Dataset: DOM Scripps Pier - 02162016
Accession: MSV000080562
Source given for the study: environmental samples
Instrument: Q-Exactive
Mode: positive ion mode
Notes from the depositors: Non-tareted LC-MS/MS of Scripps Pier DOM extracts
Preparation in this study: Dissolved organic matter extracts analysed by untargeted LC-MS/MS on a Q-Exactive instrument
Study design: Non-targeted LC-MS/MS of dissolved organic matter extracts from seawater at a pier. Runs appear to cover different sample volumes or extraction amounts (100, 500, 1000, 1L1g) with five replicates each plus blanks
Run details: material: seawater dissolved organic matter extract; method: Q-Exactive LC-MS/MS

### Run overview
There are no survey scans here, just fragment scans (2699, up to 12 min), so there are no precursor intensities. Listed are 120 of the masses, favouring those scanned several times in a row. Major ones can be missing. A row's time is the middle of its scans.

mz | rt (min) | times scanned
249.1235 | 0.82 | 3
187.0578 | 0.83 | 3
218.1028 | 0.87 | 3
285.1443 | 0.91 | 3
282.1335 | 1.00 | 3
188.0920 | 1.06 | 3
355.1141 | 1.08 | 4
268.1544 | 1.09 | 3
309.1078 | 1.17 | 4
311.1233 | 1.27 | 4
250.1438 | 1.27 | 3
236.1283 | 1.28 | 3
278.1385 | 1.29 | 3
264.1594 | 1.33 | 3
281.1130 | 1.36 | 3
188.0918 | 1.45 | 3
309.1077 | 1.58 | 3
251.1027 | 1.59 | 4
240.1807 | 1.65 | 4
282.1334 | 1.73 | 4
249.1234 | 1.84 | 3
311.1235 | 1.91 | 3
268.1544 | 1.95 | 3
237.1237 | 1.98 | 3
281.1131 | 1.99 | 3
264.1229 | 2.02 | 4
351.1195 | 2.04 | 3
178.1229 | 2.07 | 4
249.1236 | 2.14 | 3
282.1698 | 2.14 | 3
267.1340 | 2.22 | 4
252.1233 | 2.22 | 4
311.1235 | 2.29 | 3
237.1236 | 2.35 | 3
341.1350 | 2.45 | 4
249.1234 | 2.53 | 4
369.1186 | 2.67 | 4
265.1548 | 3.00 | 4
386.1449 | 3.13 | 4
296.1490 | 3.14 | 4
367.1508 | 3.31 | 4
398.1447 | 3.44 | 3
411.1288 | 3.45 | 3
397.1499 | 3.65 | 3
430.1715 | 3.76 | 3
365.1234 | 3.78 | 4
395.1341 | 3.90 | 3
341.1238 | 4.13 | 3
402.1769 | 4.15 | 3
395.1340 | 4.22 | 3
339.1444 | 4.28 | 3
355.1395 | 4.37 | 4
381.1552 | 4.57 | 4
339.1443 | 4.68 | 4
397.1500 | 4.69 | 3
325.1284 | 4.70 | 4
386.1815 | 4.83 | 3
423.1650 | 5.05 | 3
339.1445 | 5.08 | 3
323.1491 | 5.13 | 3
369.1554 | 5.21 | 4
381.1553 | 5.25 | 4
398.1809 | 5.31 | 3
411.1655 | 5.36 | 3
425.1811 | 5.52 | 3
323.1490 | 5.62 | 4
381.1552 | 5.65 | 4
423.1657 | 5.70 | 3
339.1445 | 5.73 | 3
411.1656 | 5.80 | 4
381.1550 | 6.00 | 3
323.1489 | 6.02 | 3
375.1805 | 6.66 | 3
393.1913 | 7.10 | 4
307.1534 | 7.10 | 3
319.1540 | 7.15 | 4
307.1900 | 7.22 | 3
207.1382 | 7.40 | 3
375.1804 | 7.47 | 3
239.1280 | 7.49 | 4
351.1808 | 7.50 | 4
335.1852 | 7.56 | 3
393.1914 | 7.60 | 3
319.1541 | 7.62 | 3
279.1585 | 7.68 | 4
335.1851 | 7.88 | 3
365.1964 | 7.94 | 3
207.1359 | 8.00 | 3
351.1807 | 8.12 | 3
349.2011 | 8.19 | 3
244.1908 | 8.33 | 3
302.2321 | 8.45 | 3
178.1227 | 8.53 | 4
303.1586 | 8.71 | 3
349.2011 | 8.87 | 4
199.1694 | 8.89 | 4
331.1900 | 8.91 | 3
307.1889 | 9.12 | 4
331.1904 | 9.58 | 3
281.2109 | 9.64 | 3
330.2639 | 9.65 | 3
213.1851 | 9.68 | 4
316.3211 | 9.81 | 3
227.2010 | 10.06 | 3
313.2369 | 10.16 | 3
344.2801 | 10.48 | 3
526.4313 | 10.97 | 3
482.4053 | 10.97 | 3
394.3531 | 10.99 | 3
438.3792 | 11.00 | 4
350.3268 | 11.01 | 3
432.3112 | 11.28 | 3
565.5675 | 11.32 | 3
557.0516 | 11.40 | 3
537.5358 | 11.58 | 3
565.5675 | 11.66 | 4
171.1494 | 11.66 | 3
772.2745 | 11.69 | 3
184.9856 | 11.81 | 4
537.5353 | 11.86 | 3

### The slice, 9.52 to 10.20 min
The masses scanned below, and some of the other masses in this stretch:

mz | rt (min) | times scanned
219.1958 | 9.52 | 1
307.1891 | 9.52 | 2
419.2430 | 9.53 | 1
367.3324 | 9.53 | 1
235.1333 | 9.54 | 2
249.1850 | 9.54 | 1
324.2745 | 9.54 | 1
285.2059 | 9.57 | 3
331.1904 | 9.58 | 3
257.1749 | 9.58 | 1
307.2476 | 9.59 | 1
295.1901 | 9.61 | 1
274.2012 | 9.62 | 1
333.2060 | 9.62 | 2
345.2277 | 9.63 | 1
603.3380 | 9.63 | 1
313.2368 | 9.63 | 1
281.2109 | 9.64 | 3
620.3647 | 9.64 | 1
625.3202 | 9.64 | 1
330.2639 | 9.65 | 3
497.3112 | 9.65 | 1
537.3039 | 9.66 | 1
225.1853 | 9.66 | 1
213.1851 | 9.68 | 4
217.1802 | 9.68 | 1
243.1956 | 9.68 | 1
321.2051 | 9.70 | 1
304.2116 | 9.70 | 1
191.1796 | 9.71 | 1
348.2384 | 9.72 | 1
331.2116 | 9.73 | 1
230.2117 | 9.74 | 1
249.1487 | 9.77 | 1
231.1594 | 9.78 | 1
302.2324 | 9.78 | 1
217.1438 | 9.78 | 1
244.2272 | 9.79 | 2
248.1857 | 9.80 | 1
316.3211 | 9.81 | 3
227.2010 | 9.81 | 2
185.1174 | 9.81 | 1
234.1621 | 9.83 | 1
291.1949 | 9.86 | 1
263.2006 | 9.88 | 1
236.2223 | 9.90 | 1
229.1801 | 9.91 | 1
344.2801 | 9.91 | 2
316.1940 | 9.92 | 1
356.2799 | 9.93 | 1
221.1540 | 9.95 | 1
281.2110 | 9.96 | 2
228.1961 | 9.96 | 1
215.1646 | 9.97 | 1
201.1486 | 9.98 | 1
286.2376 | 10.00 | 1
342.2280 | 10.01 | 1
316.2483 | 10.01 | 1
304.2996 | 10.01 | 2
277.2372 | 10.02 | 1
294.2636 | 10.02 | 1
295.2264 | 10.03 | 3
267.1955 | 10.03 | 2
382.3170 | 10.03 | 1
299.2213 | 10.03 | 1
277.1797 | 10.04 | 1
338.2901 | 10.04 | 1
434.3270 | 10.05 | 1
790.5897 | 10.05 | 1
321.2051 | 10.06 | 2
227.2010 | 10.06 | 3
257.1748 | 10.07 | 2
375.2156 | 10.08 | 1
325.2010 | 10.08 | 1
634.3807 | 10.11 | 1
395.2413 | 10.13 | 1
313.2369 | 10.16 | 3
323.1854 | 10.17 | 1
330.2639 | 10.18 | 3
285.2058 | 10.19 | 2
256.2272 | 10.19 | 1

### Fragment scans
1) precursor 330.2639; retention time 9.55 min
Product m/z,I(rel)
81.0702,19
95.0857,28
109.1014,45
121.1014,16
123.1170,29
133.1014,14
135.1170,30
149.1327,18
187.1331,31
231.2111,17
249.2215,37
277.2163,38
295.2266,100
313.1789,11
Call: Assigned product ions: 295.2266 C18H31O3+, 277.2163 C18H29O2+, 249.2215 C17H29O+, 187.1331 C10H19O3+, 135.1170 C10H15+, 109.1014 C8H13+. Ion C18H36NO4+, likely [M+NH4]+ of C18H32O4; structure open. Estimated probability 0.98.

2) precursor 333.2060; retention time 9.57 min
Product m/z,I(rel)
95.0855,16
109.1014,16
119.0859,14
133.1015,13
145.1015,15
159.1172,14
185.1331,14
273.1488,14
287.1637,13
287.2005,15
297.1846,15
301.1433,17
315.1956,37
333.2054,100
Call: Assigned product ions: 315.1956 C20H27O3+, 297.1846 C20H25O2+, 287.2005 C19H27O2+, 145.1015 C11H13+, 109.1014 C8H13+, 95.0855 C7H11+. Composition C20H29O4+; not identified further. Estimated probability 1.00.

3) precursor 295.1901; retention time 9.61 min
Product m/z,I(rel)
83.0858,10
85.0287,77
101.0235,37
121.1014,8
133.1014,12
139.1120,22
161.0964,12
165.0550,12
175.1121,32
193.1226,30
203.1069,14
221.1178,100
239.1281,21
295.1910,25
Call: Ion C17H27O4+, likely [M+H]+ of C17H26O4; structure open. Estimated probability 0.87.

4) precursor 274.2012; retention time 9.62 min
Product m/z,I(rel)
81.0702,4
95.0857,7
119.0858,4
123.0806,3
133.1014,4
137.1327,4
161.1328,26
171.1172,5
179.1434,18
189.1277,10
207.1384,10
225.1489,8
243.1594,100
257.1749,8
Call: Assigned ions: 243.1594 C13H23O4+, 161.1328 C12H17+. Composition C14H28NO4+; not identified further. Estimated probability 1.00.

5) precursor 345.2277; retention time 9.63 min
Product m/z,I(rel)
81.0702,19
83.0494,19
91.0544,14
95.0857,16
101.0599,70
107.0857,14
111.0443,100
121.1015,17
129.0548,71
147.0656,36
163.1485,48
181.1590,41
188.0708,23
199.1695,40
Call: Ion C18H33O6+, likely [M+H]+ of C18H32O6; structure open. Estimated probability 0.95.
Possible structures for C18H32O6 [M+H]+ (probability):
- O=C(O)CCCCCCCCCCCOC(=O)CCCCC(=O)O (in silico) (12%)
- other (88%)

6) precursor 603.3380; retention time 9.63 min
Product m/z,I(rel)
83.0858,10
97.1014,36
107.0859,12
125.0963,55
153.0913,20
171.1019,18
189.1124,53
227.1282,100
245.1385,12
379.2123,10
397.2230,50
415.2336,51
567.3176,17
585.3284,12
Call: Fragments: 227.1282 C12H19O4+, 189.1124 C9H17O4+, 125.0963 C8H13O+. Tentative composition C30H51O12+.

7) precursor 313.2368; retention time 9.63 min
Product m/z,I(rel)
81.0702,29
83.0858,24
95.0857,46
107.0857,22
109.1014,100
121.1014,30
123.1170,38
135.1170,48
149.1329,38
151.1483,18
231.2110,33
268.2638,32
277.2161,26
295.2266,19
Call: Comes out with scan 1, and together they fit one molecule, C18H32O4, as [M+NH4]+ there and [M+H]+ here. That would make the ion C18H33O4+.

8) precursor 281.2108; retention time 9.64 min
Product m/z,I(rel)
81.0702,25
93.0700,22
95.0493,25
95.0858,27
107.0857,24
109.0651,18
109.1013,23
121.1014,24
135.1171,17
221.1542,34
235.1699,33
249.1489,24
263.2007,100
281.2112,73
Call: Peaks explained: 263.2007 C17H27O2+, 221.1542 C14H21O2+. Composition C17H29O3+; not identified further. Estimated probability 1.00.

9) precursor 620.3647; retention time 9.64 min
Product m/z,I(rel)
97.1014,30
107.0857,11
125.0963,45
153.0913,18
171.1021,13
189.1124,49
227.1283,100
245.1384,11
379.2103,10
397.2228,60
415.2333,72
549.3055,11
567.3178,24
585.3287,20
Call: Assigned product ions: 415.2333 C21H35O8+, 397.2228 C21H33O7+, 227.1283 C12H19O4+, 189.1124 C9H17O4+. Tentative composition C30H54NO12+.

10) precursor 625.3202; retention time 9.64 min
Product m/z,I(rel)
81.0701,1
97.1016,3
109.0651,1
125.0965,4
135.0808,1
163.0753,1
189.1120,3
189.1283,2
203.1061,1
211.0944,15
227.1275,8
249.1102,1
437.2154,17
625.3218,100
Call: Peaks explained: 437.2154 C21H34NaO8+, 227.1275 C12H19O4+, 211.0944 C9H16NaO4+, 189.1120 C9H17O4+, 125.0965 C8H13O+, 97.1016 C7H13+. Tentative composition C30H50NaO12+.

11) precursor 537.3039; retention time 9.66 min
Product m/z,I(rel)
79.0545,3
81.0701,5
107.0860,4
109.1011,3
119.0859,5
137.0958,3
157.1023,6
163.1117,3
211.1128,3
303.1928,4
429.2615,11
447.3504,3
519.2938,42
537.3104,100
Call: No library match. No formula scored well. Precursor loses H2O to 519.2938. Low-mass fragments fit 163.1117 C11H15O+, 119.0859 C9H11+, 109.1011 C8H13+, 107.0860 C8H11+, 81.0701 C6H9+.

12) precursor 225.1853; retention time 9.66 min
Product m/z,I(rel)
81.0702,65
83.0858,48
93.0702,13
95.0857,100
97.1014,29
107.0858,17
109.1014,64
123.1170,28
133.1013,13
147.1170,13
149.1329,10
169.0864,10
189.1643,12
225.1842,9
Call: Fragment formulas: 109.1014 C8H13+, 95.0857 C7H11+, 81.0702 C6H9+. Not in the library, but it fragments like FA 20:2 offset by -84.0939 = -C6H12. Likely C14H24O2, observed as [M+H]+. Suggests C6H12 fewer (shorter chain).

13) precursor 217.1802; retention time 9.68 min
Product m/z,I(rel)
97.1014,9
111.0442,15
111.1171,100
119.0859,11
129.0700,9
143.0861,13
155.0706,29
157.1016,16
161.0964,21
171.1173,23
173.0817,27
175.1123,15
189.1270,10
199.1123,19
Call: Fragment formulas: 119.0859 C9H11+, 111.1171 C8H15+, 97.1014 C7H13+. Ion C12H25O3+, likely [M+H]+ of C12H24O3; structure open.

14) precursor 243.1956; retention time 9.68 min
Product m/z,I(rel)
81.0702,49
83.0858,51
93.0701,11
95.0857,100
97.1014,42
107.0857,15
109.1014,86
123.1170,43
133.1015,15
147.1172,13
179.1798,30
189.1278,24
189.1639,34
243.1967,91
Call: Assigned product ions: 109.1014 C8H13+, 95.0857 C7H11+, 83.0858 C6H11+, 81.0702 C6H9+. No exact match. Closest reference: Brassylic acid, O=C(O)CCCCCCCCCCCC(=O)O ([M+H-H2O]+ 227.1642), shifted by +16.0313 (+CH4). That gives C14H27O3+. The formula is firmer than the structure.

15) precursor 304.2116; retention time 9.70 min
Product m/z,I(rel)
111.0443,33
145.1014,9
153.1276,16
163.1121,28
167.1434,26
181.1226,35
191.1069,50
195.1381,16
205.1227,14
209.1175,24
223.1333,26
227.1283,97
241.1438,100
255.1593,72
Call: Fragment formulas: 255.1593 C14H23O4+, 241.1438 C13H21O4+, 227.1283 C12H19O4+, 191.1069 C12H15O2+. Ion C15H30NO5+, likely [M+NH4]+ of C15H26O5; structure open. Estimated probability 0.90.

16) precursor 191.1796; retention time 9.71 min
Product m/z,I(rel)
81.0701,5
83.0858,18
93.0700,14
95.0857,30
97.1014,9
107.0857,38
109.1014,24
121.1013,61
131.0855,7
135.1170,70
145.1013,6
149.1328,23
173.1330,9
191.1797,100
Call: Assigned ions: 149.1328 C11H17+, 135.1170 C10H15+, 121.1013 C9H13+, 109.1014 C8H13+, 107.0857 C8H11+, 95.0857 C7H11+. Composition C14H23+; not identified further. Estimated probability 1.00.

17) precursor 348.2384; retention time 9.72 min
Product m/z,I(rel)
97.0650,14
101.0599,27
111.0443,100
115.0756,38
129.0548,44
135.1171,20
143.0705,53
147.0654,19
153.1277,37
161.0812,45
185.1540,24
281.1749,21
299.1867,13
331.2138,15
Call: Assigned product ions: 161.0812 C7H13O4+, 143.0705 C7H11O3+, 129.0548 C6H9O3+, 111.0443 C6H7O2+. Ion C17H34NO6+, likely [M+NH4]+ of C17H30O6; structure open. Estimated probability 0.99. Likely class: Fatty Acyls.

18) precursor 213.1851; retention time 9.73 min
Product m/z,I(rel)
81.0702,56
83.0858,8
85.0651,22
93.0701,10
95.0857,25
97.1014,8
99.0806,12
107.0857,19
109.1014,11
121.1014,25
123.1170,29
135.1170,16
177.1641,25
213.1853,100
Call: Fragments: 177.1641 C13H21+, 123.1170 C9H15+, 107.0857 C8H11+, 95.0857 C7H11+, 85.0651 C5H9O+, 81.0702 C6H9+. Composition C13H25O2+; not identified further. Estimated probability 1.00.

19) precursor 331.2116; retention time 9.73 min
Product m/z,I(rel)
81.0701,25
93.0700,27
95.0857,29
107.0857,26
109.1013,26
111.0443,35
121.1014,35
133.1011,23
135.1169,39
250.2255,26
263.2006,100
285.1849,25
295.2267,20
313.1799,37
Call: Elutes with scan 17, and the two masses fit one molecule, C17H30O6, as [M+NH4]+ there and [M+H]+ here. So this ion is probably C17H31O6+.

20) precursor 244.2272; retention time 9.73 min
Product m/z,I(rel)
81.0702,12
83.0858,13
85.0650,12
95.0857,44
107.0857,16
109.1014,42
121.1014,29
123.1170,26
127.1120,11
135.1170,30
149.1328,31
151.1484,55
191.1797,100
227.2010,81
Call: Assigned ions: 227.2010 C14H27O2+, 191.1797 C14H23+, 151.1484 C11H19+, 95.0857 C7H11+. Composition C14H30NO2+; not identified further. Estimated probability 1.00.

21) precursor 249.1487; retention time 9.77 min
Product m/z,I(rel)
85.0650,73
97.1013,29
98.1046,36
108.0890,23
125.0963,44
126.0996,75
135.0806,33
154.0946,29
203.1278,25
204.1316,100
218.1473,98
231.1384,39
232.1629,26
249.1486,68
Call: Fragment formulas: 231.1384 C15H19O2+, 135.0806 C9H11O+, 125.0963 C8H13O+, 85.0650 C5H9O+. Ion C15H21O3+, likely [M+H]+ of C15H20O3; structure open.

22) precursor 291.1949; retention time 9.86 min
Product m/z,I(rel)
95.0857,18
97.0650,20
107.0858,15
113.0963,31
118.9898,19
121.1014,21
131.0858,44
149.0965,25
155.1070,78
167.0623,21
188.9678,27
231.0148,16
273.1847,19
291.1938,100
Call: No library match. Tentative formulas, best first: C18H27O3+ 0.76. Assuming C18H27O3+: peaks explained: 155.1070 C9H15O2+, 149.0965 C10H13O+, 131.0858 C10H11+, 113.0963 C7H13O+. Precursor loses H2O to 273.1847.

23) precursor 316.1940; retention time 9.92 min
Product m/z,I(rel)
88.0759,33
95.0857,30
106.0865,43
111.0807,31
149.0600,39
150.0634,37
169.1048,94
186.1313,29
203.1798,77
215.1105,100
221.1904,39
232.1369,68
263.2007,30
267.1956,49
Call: Assigned ions: 232.1369 C11H22NO2S+, 215.1105 C11H19O2S+, 203.1798 C15H23+, 169.1048 C10H17S+. Ion C16H30NO3S+, likely [M+H]+ of C16H29NO3S; structure open. Estimated probability 0.84.

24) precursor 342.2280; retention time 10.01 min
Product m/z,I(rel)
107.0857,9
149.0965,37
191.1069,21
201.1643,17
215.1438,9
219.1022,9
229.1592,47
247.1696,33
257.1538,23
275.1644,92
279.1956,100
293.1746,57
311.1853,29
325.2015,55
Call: Peaks explained: 293.1746 C17H25O4+, 279.1956 C17H27O3+, 275.1644 C17H23O3+. Ion C18H32NO5+, likely [M+NH4]+ of C18H28O5; structure open. Estimated probability 0.99.

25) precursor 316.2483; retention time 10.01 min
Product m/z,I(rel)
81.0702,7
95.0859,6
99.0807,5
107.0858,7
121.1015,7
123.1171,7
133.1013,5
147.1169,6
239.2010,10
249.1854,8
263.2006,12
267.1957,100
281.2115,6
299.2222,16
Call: Fragments: 299.2222 C17H31O4+, 267.1957 C16H27O3+, 263.2006 C17H27O2+. Composition C17H34NO4+; not identified further. Estimated probability 1.00.

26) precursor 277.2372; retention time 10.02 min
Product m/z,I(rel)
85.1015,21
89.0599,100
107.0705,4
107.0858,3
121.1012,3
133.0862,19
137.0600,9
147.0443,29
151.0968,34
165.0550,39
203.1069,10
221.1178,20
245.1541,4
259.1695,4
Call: Assigned ions: 151.0968 C6H15O4+, 85.1015 C6H13+. Tentatively 2-[2-(2-nonoxyethoxy)ethoxy]ethanol, CCCCCCCCCOCCOCCOCCO (C15H32O4, [M+H]+). Estimated probability 0.60. Likely class: Organooxygen compounds.
Possible structures for C15H32O4 [M+H]+ (probability):
- 2-[2-(2-nonoxyethoxy)ethoxy]ethanol, CCCCCCCCCOCCOCCOCCO (60%)
- other (40%)

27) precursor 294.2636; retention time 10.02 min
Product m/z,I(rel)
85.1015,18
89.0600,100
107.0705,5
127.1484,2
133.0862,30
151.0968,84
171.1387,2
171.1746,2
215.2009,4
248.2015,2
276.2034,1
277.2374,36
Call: Elutes with scan 26, and together they fit one molecule, C15H32O4, as [M+H]+ there and [M+NH4]+ here. The ion is then C15H36NO4+.
Possible structures for C15H32O4 [M+NH4]+ (probability):
- 2-[2-(2-nonoxyethoxy)ethoxy]ethanol, CCCCCCCCCOCCOCCOCCO (45%)
- 2-[2-[2-(7-methyloctoxy)ethoxy]ethoxy]ethanol, CC(C)CCCCCCOCCOCCOCCO (4%)
- other (51%)

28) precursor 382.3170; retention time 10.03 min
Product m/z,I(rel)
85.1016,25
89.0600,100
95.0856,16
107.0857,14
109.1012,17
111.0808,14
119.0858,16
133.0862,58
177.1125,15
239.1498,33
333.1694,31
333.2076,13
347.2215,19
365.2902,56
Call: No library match. No formula scored well. Precursor loses NH3 to 365.2902. Low-mass fragments fit 133.0862 C6H13O3+, 119.0858 C9H11+, 109.1012 C8H13+, 89.0600 C4H9O2+, 85.1016 C6H13+.

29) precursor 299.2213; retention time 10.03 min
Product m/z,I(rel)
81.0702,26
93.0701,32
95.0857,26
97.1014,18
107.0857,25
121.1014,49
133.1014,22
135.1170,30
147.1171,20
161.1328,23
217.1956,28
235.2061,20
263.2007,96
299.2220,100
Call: Assigned ions: 263.2007 C17H27O2+, 121.1014 C9H13+, 93.0701 C7H9+. Composition C17H31O4+; not identified further. Estimated probability 1.00.

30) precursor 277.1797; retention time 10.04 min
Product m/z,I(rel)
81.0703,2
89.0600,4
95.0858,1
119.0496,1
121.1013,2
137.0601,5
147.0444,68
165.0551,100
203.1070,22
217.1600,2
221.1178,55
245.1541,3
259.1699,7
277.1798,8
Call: Peaks explained: 259.1699 C17H23O2+, 221.1178 C13H17O3+, 203.1070 C13H15O2+, 165.0551 C9H9O3+, 147.0444 C9H7O2+, 137.0601 C8H9O2+. Composition C17H25O3+; not identified further. Estimated probability 1.00.

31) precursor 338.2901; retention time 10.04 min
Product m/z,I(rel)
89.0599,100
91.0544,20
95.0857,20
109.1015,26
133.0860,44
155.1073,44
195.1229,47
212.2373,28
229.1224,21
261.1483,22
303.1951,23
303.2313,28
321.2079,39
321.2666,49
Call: Assigned product ions: 195.1229 C8H19O5+, 155.1073 C9H15O2+. Composition C17H40NO5+; not identified further. Estimated probability 1.00. Likely class: Organooxygen compounds.

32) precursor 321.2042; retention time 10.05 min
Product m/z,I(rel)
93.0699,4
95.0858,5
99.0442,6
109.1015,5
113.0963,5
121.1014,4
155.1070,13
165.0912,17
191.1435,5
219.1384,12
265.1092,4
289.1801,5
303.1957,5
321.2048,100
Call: Composition C17H30NaO4+; not identified further. This ion alone may not settle the call. Estimated probability 0.98.

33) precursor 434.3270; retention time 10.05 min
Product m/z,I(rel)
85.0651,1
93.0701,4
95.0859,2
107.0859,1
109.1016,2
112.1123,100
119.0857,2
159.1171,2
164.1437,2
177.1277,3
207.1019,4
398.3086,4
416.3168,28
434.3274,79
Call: Fragment formulas: 416.3168 C26H42NO3+, 112.1123 C7H14N+. Composition C26H44NO4+; not identified further. Estimated probability 1.00. Likely class: Steroids and steroid derivatives.

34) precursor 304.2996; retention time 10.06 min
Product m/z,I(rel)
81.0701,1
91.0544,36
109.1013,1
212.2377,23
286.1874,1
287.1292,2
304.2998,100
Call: Peaks explained: 212.2377 C14H30N+, 91.0544 C7H7+. Benzododecinium, CCCCCCCCCCCC[N+](C)(C)Cc1ccccc1 or a close isomer (C21H38N, [M]+). Estimated probability 0.97. Likely class: Benzene and substituted derivatives.

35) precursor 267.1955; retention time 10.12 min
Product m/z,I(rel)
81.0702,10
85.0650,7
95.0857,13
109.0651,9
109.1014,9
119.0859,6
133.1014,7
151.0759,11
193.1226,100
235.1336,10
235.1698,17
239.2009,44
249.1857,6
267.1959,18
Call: Fragments: 239.2009 C15H27O2+, 235.1698 C15H23O2+, 193.1226 C12H17O2+, 151.0759 C9H11O2+, 95.0857 C7H11+, 81.0702 C6H9+. Composition C16H27O3+; not identified further. Estimated probability 1.00.

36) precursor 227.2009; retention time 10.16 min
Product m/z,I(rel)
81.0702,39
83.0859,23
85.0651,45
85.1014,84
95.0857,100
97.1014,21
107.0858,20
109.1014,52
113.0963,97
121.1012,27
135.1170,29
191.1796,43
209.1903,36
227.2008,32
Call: Assigned ions: 113.0963 C7H13O+, 95.0857 C7H11+. Composition C14H27O2+; not identified further. Estimated probability 1.00.

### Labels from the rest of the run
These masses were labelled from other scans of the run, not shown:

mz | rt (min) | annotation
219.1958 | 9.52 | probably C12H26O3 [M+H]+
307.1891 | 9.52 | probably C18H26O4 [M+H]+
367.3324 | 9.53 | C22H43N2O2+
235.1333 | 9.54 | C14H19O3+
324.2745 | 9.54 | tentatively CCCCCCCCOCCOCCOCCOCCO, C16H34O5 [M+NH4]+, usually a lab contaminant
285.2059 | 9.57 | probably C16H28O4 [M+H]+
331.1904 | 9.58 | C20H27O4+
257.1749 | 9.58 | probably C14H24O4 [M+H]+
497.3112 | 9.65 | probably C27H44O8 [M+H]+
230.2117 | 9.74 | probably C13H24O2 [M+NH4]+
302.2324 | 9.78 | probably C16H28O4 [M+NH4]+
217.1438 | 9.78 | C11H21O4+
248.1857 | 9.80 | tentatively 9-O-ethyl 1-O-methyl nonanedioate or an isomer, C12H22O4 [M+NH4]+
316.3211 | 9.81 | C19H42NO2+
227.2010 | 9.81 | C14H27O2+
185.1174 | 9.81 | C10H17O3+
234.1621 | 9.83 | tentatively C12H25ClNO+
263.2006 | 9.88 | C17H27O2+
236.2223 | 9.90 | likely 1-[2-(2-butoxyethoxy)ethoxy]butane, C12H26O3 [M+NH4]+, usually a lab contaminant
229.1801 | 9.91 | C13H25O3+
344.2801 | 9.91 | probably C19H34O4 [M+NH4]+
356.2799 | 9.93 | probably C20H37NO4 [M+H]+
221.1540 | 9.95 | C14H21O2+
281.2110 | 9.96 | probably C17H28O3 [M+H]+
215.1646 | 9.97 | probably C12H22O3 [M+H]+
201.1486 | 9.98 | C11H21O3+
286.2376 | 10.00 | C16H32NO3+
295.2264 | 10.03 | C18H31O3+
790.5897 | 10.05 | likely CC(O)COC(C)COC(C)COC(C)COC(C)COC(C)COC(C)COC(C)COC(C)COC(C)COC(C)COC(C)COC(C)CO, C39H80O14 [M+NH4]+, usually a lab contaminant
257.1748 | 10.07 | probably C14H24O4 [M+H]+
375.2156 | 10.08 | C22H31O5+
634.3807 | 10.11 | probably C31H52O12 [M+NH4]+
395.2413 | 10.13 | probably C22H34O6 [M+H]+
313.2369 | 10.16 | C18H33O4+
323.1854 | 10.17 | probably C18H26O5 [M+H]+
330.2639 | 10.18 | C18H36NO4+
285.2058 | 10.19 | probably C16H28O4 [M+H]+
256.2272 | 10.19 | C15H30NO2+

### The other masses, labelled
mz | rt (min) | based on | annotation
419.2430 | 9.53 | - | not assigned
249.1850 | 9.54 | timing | probably [M+H-2H2O]+ of the molecule that gives 285.2059 (C16H28O4)
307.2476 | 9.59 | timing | probably [M+H]+ of the molecule that gives 324.2745 (tentatively CCCCCCCCOCCOCCOCCOCCO), usually a lab contaminant
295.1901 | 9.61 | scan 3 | probably C17H26O4 [M+H]+
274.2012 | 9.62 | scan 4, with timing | probably [M+NH4]+ of the molecule that gives 257.1749 (C14H24O4)
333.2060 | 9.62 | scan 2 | C20H29O4+
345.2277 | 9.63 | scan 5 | probably C18H32O6 [M+H]+
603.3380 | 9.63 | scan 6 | tentatively C30H51O12+
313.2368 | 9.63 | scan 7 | probably C18H32O4 [M+H]+
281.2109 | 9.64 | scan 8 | C17H29O3+
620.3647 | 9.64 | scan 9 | tentatively C30H54NO12+
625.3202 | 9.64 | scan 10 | tentatively C30H50NaO12+
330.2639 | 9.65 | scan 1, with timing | probably [M+NH4]+ of the molecule that gives 313.2368 (C18H32O4)
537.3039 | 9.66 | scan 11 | not assigned
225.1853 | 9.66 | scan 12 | probably C14H24O2 [M+H]+
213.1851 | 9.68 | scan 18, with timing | probably [M+H]+ of the molecule that gives 230.2117 (C13H24O2)
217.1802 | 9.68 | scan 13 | probably C12H24O3 [M+H]+
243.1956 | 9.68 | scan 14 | C14H27O3+
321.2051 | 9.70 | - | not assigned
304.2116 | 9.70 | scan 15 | probably C15H26O5 [M+NH4]+
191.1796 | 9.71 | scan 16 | C14H23+
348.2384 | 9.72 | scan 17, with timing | probably [M+NH4]+ of the molecule that gives 331.2116 (C17H30O6)
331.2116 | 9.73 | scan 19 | probably C17H30O6 [M+H]+
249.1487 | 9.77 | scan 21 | probably C15H20O3 [M+H]+
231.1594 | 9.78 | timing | probably [M+H]+ of the molecule that gives 248.1857 (tentatively 9-O-ethyl 1-O-methyl nonanedioate or an isomer)
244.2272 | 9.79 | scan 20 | C14H30NO2+
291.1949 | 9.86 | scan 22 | not assigned
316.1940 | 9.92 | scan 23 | probably C16H29NO3S [M+H]+
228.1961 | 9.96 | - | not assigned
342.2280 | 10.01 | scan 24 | probably C18H28O5 [M+NH4]+
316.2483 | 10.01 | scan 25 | C17H34NO4+
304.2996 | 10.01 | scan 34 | Benzododecinium or an isomer, C21H38N [M]+, usually a lab contaminant
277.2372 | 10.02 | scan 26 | tentatively 2-[2-(2-nonoxyethoxy)ethoxy]ethanol, C15H32O4 [M+H]+, usually a lab contaminant
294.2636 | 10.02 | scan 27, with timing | probably [M+NH4]+ of the molecule that gives 277.2372 (tentatively 2-[2-(2-nonoxyethoxy)ethoxy]ethanol), usually a lab contaminant
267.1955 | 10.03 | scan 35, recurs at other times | C16H27O3+ (perhaps background, or a peak's tail)
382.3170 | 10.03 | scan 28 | not assigned
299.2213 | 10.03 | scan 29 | C17H31O4+
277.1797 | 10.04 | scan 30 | C17H25O3+
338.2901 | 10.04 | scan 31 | C17H40NO5+
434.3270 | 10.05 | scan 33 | C26H44NO4+
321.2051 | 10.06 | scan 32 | probably C17H30NaO4+
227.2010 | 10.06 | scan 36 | C14H27O2+
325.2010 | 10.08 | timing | probably [M+H]+ of the molecule that gives 342.2280 (C18H28O5)

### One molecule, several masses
- At 9.54 min, 2 masses probably come from one molecule, tentatively CCCCCCCCOCCOCCOCCOCCO (C16H34O5), usually a lab contaminant: 324.2745 [M+NH4]+ and 307.2476 [M+H]+.
- At 9.57 min, 2 masses probably come from one molecule, C16H28O4: 285.2059 [M+H]+ and 249.1850 [M+H-2H2O]+.
- At 9.58 min, 2 masses probably come from one molecule, C14H24O4: 257.1749 [M+H]+ and 274.2012 [M+NH4]+.
- At 9.63 min, 2 masses probably come from one molecule, C18H32O4: 313.2368 [M+H]+ and 330.2639 [M+NH4]+.
- At 9.73 min, 2 masses probably come from one molecule, C17H30O6: 331.2116 [M+H]+ and 348.2384 [M+NH4]+.
- At 9.74 min, 2 masses probably come from one molecule, C13H24O2: 230.2117 [M+NH4]+ and 213.1851 [M+H]+.
- At 9.80 min, 2 masses probably come from one molecule, tentatively 9-O-ethyl 1-O-methyl nonanedioate or an isomer (C12H22O4): 248.1857 [M+NH4]+ and 231.1594 [M+H]+.
- At 10.01 min, 2 masses probably come from one molecule, C18H28O5: 342.2280 [M+NH4]+ and 325.2010 [M+H]+.
- At 10.02 min, 2 masses probably come from one molecule, tentatively 2-[2-(2-nonoxyethoxy)ethoxy]ethanol (C15H32O4), usually a lab contaminant: 277.2372 [M+H]+ and 294.2636 [M+NH4]+.